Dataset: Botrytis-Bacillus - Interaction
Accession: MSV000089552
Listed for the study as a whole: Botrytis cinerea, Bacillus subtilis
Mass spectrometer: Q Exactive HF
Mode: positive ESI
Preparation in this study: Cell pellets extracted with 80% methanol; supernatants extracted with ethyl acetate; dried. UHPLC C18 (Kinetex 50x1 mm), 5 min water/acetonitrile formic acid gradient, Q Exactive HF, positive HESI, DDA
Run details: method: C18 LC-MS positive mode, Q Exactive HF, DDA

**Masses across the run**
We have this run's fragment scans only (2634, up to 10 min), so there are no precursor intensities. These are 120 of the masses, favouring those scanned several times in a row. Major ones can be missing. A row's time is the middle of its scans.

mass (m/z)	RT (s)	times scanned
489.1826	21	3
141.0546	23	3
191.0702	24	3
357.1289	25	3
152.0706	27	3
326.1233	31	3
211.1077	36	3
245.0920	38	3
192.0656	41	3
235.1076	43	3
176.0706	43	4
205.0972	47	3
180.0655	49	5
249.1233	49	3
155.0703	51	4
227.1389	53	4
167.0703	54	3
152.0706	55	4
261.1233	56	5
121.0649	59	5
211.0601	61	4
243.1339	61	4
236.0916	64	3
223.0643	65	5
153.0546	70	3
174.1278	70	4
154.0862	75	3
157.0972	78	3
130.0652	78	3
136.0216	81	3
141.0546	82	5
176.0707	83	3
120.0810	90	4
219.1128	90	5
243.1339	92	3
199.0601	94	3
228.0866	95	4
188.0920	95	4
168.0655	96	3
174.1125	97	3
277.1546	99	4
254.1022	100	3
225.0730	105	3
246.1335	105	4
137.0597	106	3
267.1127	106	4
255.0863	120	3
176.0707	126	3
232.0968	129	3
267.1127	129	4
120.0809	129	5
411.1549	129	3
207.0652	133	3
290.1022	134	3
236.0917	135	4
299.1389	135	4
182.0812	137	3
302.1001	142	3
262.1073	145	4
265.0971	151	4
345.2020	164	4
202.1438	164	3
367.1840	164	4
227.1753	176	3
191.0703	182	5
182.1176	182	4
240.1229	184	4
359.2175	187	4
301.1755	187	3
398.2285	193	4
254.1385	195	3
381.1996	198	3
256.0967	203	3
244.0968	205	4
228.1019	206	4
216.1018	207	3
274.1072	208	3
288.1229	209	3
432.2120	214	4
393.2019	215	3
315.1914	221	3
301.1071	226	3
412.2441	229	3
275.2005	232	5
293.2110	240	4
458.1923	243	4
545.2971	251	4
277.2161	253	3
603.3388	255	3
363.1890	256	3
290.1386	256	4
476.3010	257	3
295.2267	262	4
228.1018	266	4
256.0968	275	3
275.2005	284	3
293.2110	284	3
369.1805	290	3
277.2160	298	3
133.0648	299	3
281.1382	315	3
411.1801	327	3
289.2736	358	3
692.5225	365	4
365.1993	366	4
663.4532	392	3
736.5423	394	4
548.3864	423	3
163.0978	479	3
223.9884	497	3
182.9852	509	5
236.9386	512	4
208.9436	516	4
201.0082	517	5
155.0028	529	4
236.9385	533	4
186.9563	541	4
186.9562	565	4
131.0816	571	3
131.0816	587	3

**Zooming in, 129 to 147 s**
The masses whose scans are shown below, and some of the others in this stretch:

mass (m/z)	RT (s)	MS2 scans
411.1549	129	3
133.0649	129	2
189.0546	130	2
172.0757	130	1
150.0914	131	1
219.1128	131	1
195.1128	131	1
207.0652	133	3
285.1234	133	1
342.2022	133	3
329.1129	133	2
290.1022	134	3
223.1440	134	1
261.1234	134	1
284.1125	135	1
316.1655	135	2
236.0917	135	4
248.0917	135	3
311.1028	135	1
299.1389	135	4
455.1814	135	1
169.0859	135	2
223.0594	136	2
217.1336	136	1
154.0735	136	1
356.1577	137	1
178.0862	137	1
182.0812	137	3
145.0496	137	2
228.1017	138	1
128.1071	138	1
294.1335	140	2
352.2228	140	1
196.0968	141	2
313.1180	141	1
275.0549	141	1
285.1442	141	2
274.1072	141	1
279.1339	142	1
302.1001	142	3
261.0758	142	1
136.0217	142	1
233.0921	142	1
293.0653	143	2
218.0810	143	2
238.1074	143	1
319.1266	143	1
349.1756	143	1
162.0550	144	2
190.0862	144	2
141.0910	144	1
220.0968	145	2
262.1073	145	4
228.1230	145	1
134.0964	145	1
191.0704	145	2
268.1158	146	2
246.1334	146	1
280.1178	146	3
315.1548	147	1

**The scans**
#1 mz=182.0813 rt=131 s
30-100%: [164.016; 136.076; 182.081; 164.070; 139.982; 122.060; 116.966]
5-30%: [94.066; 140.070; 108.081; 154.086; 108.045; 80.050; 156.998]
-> Likely formula C9H11NO3 ([M+H]+, ion C9H12NO3+).
Assigned peaks: 182.081 C9H12NO3+ (precursor) | 164.070 C9H10NO2+ | 140.070 C7H10NO2+ | 136.076 C8H10NO+ | 122.060 C7H8NO+ | 108.081 C7H10N+ | 108.045 C6H6NO+ | 94.066 C6H8N+ | 80.050 C5H6N+

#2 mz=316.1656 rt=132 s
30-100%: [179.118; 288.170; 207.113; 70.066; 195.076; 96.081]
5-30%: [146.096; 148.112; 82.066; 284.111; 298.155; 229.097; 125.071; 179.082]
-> Likely formula C17H21N3O3 ([M+H]+, ion C17H22N3O3+).
Assigned peaks: 288.170 C16H22N3O2+ | 229.097 C13H13N2O2+ | 207.113 C11H15N2O2+ | 195.076 C9H11N2O3+ | 179.118 C10H15N2O+ | 179.082 C9H11N2O2+ | 148.112 C10H14N+ | 146.096 C10H12N+ | 125.071 C6H9N2O+ | 96.081 C6H10N+ | 82.066 C5H8N+ | 70.066 C4H8N+

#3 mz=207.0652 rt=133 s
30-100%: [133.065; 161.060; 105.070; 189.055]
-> Likely formula C11H10O4 ([M+H]+, ion C11H11O4+).
Assigned peaks: 189.055 C11H9O3+ | 161.060 C10H9O2+ | 133.065 C9H9O+ | 105.070 C8H9+

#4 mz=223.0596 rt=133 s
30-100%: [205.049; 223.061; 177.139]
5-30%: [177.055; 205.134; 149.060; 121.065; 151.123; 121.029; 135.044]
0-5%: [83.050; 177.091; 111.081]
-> Likely formula C11H10O5 ([M+H]+, ion C11H11O5+).
Assigned peaks: 223.061 C11H11O5+ (precursor) | 205.049 C11H9O4+ | 177.055 C10H9O3+ | 149.060 C9H9O2+ | 135.044 C8H7O2+ | 121.065 C8H9O+ | 121.029 C7H5O2+ | 83.050 C5H7O+

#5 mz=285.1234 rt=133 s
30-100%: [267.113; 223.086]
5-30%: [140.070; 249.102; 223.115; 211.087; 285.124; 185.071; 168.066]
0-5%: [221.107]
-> [M+H]+ of C16H16N2O3; a weak lead is Fusarindole D, O=C(CCC(O)CO)c1nccc2c1[nH]c1ccccc12 or something close to it. Likely class: Harmala alkaloids.
Assigned peaks: 285.124 C16H17N2O3+ (precursor) | 267.113 C16H15N2O2+ | 249.102 C16H13N2O+ | 211.087 C13H11N2O+ | 185.071 C11H9N2O+ | 168.066 C8H10NO3+ | 140.070 C7H10NO2+
Candidates for C16H16N2O3 [M+H]+, with the chance of each: Fusarindole D, O=C(CCC(O)CO)c1nccc2c1[nH]c1ccccc12, p=0.31 | Fusarindole E, O=C(c1nccc2c1[nH]c1ccccc12)C(O)CCCO, p=0.08 | CC(O)C(O)CC(=O)c1nccc2c1[nH]c1ccccc12 (in silico), p=0.03 | none of these, p=0.58

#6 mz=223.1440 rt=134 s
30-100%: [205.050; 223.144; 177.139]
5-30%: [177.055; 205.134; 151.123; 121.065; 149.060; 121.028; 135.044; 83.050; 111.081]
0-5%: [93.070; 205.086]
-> Ion formula C12H19N2O2+; adduct and structure open.
Assigned peaks: 223.144 C12H19N2O2+ (precursor) | 205.134 C12H17N2O+ | 177.139 C11H17N2+ | 151.123 C9H15N2+ | 149.060 C9H9O2+ | 135.044 C8H7O2+ | 121.065 C8H9O+ | 121.028 C7H5O2+ | 111.081 C7H11O+ | 93.070 C7H9+ | 83.050 C5H7O+

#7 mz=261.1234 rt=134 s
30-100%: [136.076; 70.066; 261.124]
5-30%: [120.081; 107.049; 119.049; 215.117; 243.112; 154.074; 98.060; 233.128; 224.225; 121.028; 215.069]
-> Formula C14H16N2O3, ion [M+H]+. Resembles cyclo(tyrosyl-prolyl) (O=C1C(Cc2ccc(O)cc2)N=C(O)C2CCCN12) but not peak for peak; possibly an isomer. Compound class: Carboxylic acids and derivatives.
Assigned peaks: 261.124 C14H17N2O3+ (precursor) | 233.128 C13H17N2O2+ | 136.076 C8H10NO+ | 119.049 C8H7O+ | 107.049 C7H7O+ | 98.060 C5H8NO+ | 70.066 C4H8N+

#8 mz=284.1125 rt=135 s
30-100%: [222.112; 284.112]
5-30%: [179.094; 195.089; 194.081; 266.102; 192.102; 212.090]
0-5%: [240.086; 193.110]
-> Likely formula C13H17NO6 ([M+H]+, ion C13H18NO6+).
Assigned peaks: 284.112 C13H18NO6+ (precursor) | 266.102 C13H16NO5+ | 240.086 C11H14NO5+ | 222.112 C12H16NO3+ | 195.089 C10H13NO3+• | 194.081 C10H12NO3+ | 192.102 C11H14NO2+ | 179.094 C10H13NO2+•

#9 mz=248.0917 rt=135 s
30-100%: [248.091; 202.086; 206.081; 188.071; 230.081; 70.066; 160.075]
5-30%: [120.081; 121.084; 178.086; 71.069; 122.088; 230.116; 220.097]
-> Ion formula C13H14NO4+; adduct and structure open.
Assigned peaks: 248.091 C13H14NO4+ (precursor) | 230.081 C13H12NO3+ | 220.097 C12H14NO3+ | 206.081 C11H12NO3+ | 202.086 C12H12NO2+ | 188.071 C11H10NO2+ | 178.086 C10H12NO2+ | 160.075 C10H10NO+ | 120.081 C8H10N+ | 70.066 C4H8N+

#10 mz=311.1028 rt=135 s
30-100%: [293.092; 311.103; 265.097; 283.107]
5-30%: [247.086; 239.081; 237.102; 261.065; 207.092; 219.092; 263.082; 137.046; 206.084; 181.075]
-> Likely formula C17H14N2O4 ([M+H]+, ion C17H15N2O4+).

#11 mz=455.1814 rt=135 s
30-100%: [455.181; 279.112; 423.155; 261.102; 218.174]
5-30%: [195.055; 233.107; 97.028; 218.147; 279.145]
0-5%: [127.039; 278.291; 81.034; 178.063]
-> Fragments with one fitting formula: 127.039 C6H7O3+, 97.028 C5H5O2+.

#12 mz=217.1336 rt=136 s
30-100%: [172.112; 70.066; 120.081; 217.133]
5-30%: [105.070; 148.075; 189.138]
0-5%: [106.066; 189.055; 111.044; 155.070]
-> Likely formula C13H16N2O ([M+H]+, ion C13H17N2O+).
Assigned peaks: 217.133 C13H17N2O+ (precursor) | 172.112 C12H14N+ | 148.075 C9H10NO+ | 120.081 C8H10N+ | 106.066 C7H8N+ | 105.070 C8H9+ | 70.066 C4H8N+

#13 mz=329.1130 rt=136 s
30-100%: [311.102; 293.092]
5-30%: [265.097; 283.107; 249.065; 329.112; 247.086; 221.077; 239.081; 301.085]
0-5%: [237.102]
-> Likely formula C17H16N2O5 ([M+H]+, ion C17H17N2O5+).

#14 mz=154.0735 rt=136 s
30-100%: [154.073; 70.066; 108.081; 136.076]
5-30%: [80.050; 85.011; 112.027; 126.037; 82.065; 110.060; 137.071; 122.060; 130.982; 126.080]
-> Precursor loses C3H6 to 112.027. Fragments with one fitting formula: 137.071 C7H9N2O+, 110.060 C6H8NO+, 108.081 C7H10N+, 82.065 C5H8N+, 80.050 C5H6N+.

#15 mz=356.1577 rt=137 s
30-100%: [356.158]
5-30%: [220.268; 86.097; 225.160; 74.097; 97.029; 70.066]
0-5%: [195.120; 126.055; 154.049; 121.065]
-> Ion formula probably C17H23N3NaO4+. Another ion of the same compound would help confirm this.
Assigned peaks: 356.158 C17H23N3NaO4+ (precursor) | 225.160 C12H21N2O2+ | 126.055 C6H8NO2+ | 121.065 C8H9O+ | 97.029 C5H5O2+ | 86.097 C5H12N+ | 74.097 C4H12N+ | 70.066 C4H8N+

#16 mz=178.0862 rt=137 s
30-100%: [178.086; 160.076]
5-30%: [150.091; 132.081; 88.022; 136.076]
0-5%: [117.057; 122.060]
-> Likely formula C10H11NO2 ([M+H]+, ion C10H12NO2+).
Assigned peaks: 178.086 C10H12NO2+ (precursor) | 160.076 C10H10NO+ | 150.091 C9H12NO+ | 136.076 C8H10NO+ | 132.081 C9H10N+ | 122.060 C7H8NO+

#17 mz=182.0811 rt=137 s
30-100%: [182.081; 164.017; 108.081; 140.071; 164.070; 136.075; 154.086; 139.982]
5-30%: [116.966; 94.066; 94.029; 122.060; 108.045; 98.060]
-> Ion formula C9H12NO3+; adduct and structure open.
Assigned peaks: 182.081 C9H12NO3+ (precursor) | 164.070 C9H10NO2+ | 154.086 C8H12NO2+ | 140.071 C7H10NO2+ | 136.075 C8H10NO+ | 122.060 C7H8NO+ | 108.081 C7H10N+ | 108.045 C6H6NO+ | 98.060 C5H8NO+ | 94.066 C6H8N+ | 94.029 C5H4NO+

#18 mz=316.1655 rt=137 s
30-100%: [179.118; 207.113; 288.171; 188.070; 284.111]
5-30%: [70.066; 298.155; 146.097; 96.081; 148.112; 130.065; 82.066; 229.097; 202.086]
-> Likely formula C17H21N3O3 ([M+H]+, ion C17H22N3O3+).
Assigned peaks: 298.155 C17H20N3O2+ | 288.171 C16H22N3O2+ | 229.097 C13H13N2O2+ | 207.113 C11H15N2O2+ | 202.086 C12H12NO2+ | 188.070 C11H10NO2+ | 179.118 C10H15N2O+ | 148.112 C10H14N+ | 146.097 C10H12N+ | 130.065 C9H8N+ | 96.081 C6H10N+ | 82.066 C5H8N+ | 70.066 C4H8N+

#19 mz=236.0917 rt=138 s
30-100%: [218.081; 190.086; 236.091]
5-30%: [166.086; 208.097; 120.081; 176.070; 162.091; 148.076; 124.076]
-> Likely formula C12H13NO4 ([M+H]+, ion C12H14NO4+).
Assigned peaks: 236.091 C12H14NO4+ (precursor) | 218.081 C12H12NO3+ | 208.097 C11H14NO3+ | 190.086 C11H12NO2+ | 176.070 C10H10NO2+ | 166.086 C9H12NO2+ | 162.091 C10H12NO+ | 148.076 C9H10NO+ | 124.076 C7H10NO+ | 120.081 C8H10N+
Candidates for C12H13NO4 [M+H]+, with the chance of each: 2-(2-oxopropanoylamino)-3-phenylpropanoic acid, CC(=O)C(=O)NC(Cc1ccccc1)C(=O)O, p=0.26 | none of these, p=0.74

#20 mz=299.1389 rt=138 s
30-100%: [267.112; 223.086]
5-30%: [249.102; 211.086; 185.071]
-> Likely formula C17H18N2O3 ([M+H]+, ion C17H19N2O3+).

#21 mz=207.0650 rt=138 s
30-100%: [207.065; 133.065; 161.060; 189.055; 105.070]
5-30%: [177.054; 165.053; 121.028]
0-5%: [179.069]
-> Likely formula C11H10O4 ([M+H]+, ion C11H11O4+).
Assigned peaks: 207.065 C11H11O4+ (precursor) | 189.055 C11H9O3+ | 177.054 C10H9O3+ | 161.060 C10H9O2+ | 133.065 C9H9O+ | 121.028 C7H5O2+ | 105.070 C8H9+

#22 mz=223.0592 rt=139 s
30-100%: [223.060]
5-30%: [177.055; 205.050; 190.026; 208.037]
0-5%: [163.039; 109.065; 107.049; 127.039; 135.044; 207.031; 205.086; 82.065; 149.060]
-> Likely formula C11H10O5 ([M+H]+, ion C11H11O5+). This scan alone may not settle the call.
Assigned peaks: 223.060 C11H11O5+ (precursor) | 208.037 C10H8O5+• | 205.050 C11H9O4+ | 190.026 C10H6O4+• | 177.055 C10H9O3+ | 163.039 C9H7O3+ | 149.060 C9H9O2+ | 135.044 C8H7O2+ | 127.039 C6H7O3+ | 109.065 C7H9O+ | 107.049 C7H7O+

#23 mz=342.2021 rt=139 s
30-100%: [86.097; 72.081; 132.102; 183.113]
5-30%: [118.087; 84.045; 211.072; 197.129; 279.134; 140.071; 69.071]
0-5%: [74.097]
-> Likely formula C16H27N3O5 ([M+H]+, ion C16H28N3O5+). Likely class: Carboxylic acids and derivatives.
Assigned peaks: 279.134 C14H19N2O4+ | 211.072 C9H11N2O4+ | 197.129 C10H17N2O2+ | 183.113 C9H15N2O2+ | 140.071 C7H10NO2+ | 132.102 C6H14NO2+ | 118.087 C5H12NO2+ | 86.097 C5H12N+ | 84.045 C4H6NO+ | 74.097 C4H12N+ | 72.081 C4H10N+ | 69.071 C5H9+
Candidates for C16H27N3O5 [M+H]+, with the chance of each: CC(C)CC(NC(=O)C(NC(=O)C1CCC(=O)N1)C(C)C)C(=O)O (in silico), p=0.09 | CCC(C)C(NC(=O)C(NC(=O)C1CCC(=O)N1)C(C)C)C(=O)O (in silico), p=0.04 | none of these, p=0.87

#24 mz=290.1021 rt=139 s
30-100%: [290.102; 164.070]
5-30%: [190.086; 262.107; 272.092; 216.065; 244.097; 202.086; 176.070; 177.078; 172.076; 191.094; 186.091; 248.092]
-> Ion formula C15H16NO5+; adduct and structure open.
Assigned peaks: 290.102 C15H16NO5+ (precursor) | 272.092 C15H14NO4+ | 262.107 C14H16NO4+ | 248.092 C13H14NO4+ | 244.097 C14H14NO3+ | 216.065 C12H10NO3+ | 202.086 C12H12NO2+ | 191.094 C11H13NO2+• | 190.086 C11H12NO2+ | 186.091 C12H12NO+ | 177.078 C10H11NO2+• | 176.070 C10H10NO2+ | 172.076 C11H10NO+ | 164.070 C9H10NO2+

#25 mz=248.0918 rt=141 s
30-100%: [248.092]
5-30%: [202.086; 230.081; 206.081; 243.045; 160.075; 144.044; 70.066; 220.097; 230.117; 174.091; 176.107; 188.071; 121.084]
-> Ion formula C13H14NO4+; adduct and structure open.
Assigned peaks: 248.092 C13H14NO4+ (precursor) | 230.081 C13H12NO3+ | 220.097 C12H14NO3+ | 206.081 C11H12NO3+ | 202.086 C12H12NO2+ | 188.071 C11H10NO2+ | 176.107 C11H14NO+ | 174.091 C11H12NO+ | 160.075 C10H10NO+ | 144.044 C9H6NO+ | 70.066 C4H8N+

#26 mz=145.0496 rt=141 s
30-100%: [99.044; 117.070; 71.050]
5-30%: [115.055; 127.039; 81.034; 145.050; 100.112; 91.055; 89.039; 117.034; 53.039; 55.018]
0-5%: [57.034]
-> Ion formula C6H9O4+; adduct and structure open. Possibly formed in the source.
Assigned peaks: 145.050 C6H9O4+ (precursor) | 127.039 C6H7O3+ | 99.044 C5H7O2+ | 81.034 C5H5O+ | 71.050 C4H7O+ | 57.034 C3H5O+ | 55.018 C3H3O+ | 53.039 C4H5+

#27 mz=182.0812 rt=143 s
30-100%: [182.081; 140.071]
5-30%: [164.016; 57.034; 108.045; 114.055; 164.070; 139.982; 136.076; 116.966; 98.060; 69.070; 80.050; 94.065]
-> Ion formula probably C9H12NO3+.
Assigned peaks: 182.081 C9H12NO3+ (precursor) | 164.070 C9H10NO2+ | 140.071 C7H10NO2+ | 136.076 C8H10NO+ | 114.055 C5H8NO2+ | 108.045 C6H6NO+ | 98.060 C5H8NO+ | 94.065 C6H8N+ | 80.050 C5H6N+ | 69.070 C5H9+ | 57.034 C3H5O+

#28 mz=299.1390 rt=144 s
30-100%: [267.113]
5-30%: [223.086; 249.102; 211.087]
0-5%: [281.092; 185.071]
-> Likely formula C17H18N2O3 ([M+H]+, ion C17H19N2O3+). Likely class: Harmala alkaloids.
Assigned peaks: 267.113 C16H15N2O2+ | 249.102 C16H13N2O+ | 223.086 C14H11N2O+ | 211.087 C13H11N2O+ | 185.071 C11H9N2O+

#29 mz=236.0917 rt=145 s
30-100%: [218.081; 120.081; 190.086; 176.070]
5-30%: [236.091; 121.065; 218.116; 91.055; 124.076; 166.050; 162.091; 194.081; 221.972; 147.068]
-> Likely formula C12H13NO4 ([M+H]+, ion C12H14NO4+).
Assigned peaks: 236.091 C12H14NO4+ (precursor) | 218.081 C12H12NO3+ | 194.081 C10H12NO3+ | 190.086 C11H12NO2+ | 176.070 C10H10NO2+ | 166.050 C8H8NO3+ | 162.091 C10H12NO+ | 124.076 C7H10NO+ | 121.065 C8H9O+ | 120.081 C8H10N+ | 91.055 C7H7+
Candidates for C12H13NO4 [M+H]+, with the chance of each: 2-(2-oxopropanoylamino)-3-phenylpropanoic acid, CC(=O)C(=O)NC(Cc1ccccc1)C(=O)O, p=0.26 | none of these, p=0.74

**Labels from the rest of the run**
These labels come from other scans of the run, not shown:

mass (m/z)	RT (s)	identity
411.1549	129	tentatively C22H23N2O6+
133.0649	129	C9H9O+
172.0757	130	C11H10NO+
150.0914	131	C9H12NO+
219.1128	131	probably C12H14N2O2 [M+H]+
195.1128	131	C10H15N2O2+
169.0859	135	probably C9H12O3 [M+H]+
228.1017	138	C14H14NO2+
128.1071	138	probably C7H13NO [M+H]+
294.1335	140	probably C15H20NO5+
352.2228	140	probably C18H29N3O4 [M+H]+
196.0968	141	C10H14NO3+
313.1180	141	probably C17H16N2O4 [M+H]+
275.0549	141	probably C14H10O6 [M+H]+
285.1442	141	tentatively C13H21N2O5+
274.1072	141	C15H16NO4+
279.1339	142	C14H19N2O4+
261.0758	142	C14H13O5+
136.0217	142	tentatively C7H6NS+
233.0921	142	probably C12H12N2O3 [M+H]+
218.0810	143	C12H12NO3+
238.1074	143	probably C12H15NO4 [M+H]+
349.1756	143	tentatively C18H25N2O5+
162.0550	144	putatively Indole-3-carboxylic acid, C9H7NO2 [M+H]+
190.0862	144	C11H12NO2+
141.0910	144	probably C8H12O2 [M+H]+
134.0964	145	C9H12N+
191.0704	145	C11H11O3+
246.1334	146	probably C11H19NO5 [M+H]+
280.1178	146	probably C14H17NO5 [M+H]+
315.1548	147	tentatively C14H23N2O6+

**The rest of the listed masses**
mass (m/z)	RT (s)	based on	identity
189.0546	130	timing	probably [M+H-H2O]+ of the molecule that gives 207.0652 (C11H10O4)
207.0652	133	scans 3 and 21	probably C11H10O4 [M+H]+
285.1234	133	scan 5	tentatively Fusarindole D or an isomer, C16H16N2O3 [M+H]+
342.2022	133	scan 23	probably C16H27N3O5 [M+H]+
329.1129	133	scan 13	probably C17H16N2O5 [M+H]+
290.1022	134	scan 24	C15H16NO5+
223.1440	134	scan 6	C12H19N2O2+
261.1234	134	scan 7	tentatively cyclo(tyrosyl-prolyl) or an isomer, C14H16N2O3 [M+H]+
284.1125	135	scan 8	probably C13H17NO6 [M+H]+
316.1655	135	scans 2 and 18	probably C17H21N3O3 [M+H]+
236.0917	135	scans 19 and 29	probably C12H13NO4 [M+H]+
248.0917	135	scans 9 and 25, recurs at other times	C13H14NO4+ (perhaps background, or a peak's tail)
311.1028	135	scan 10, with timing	probably [M+H-H2O]+ of the molecule that gives 329.1129 (C17H16N2O5)
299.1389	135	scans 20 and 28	probably C17H18N2O3 [M+H]+
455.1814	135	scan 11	unlabelled
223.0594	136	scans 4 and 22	probably C11H10O5 [M+H]+
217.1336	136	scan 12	probably C13H16N2O [M+H]+
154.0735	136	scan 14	unlabelled
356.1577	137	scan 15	tentatively C17H23N3NaO4+
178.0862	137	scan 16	probably C10H11NO2 [M+H]+
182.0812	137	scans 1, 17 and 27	probably C9H11NO3 [M+H]+
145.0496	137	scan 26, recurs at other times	C6H9O4+ (perhaps background, or a peak's tail)
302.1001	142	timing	probably [M+Na]+ of the molecule that gives 280.1178 (C14H17NO5)
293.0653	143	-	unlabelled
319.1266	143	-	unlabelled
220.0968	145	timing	probably [M+H-H2O]+ of the molecule that gives 238.1074 (C12H15NO4)
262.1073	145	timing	probably [M+H-H2O]+ of the molecule that gives 280.1178 (C14H17NO5)
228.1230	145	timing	probably [M+H-H2O]+ of the molecule that gives 246.1334 (C11H19NO5)
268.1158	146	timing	probably [M+Na]+ of the molecule that gives 246.1334 (C11H19NO5)

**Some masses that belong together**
- At 133 s, 2 masses probably come from one molecule, C11H10O4: 207.0652 [M+H]+ and 189.0546 [M+H-H2O]+.
- At 133 s, 2 masses probably come from one molecule, C17H16N2O5: 329.1129 [M+H]+ and 311.1028 [M+H-H2O]+.
- At 143 s, 2 masses probably come from one molecule, C12H15NO4: 238.1074 [M+H]+ and 220.0968 [M+H-H2O]+.
- At 146 s, 3 masses probably come from one molecule, C11H19NO5: 246.1334 [M+H]+, 268.1158 [M+Na]+ and 228.1230 [M+H-H2O]+.
- At 146 s, 3 masses probably come from one molecule, C14H17NO5: 280.1178 [M+H]+, 302.1001 [M+Na]+ and 262.1073 [M+H-H2O]+.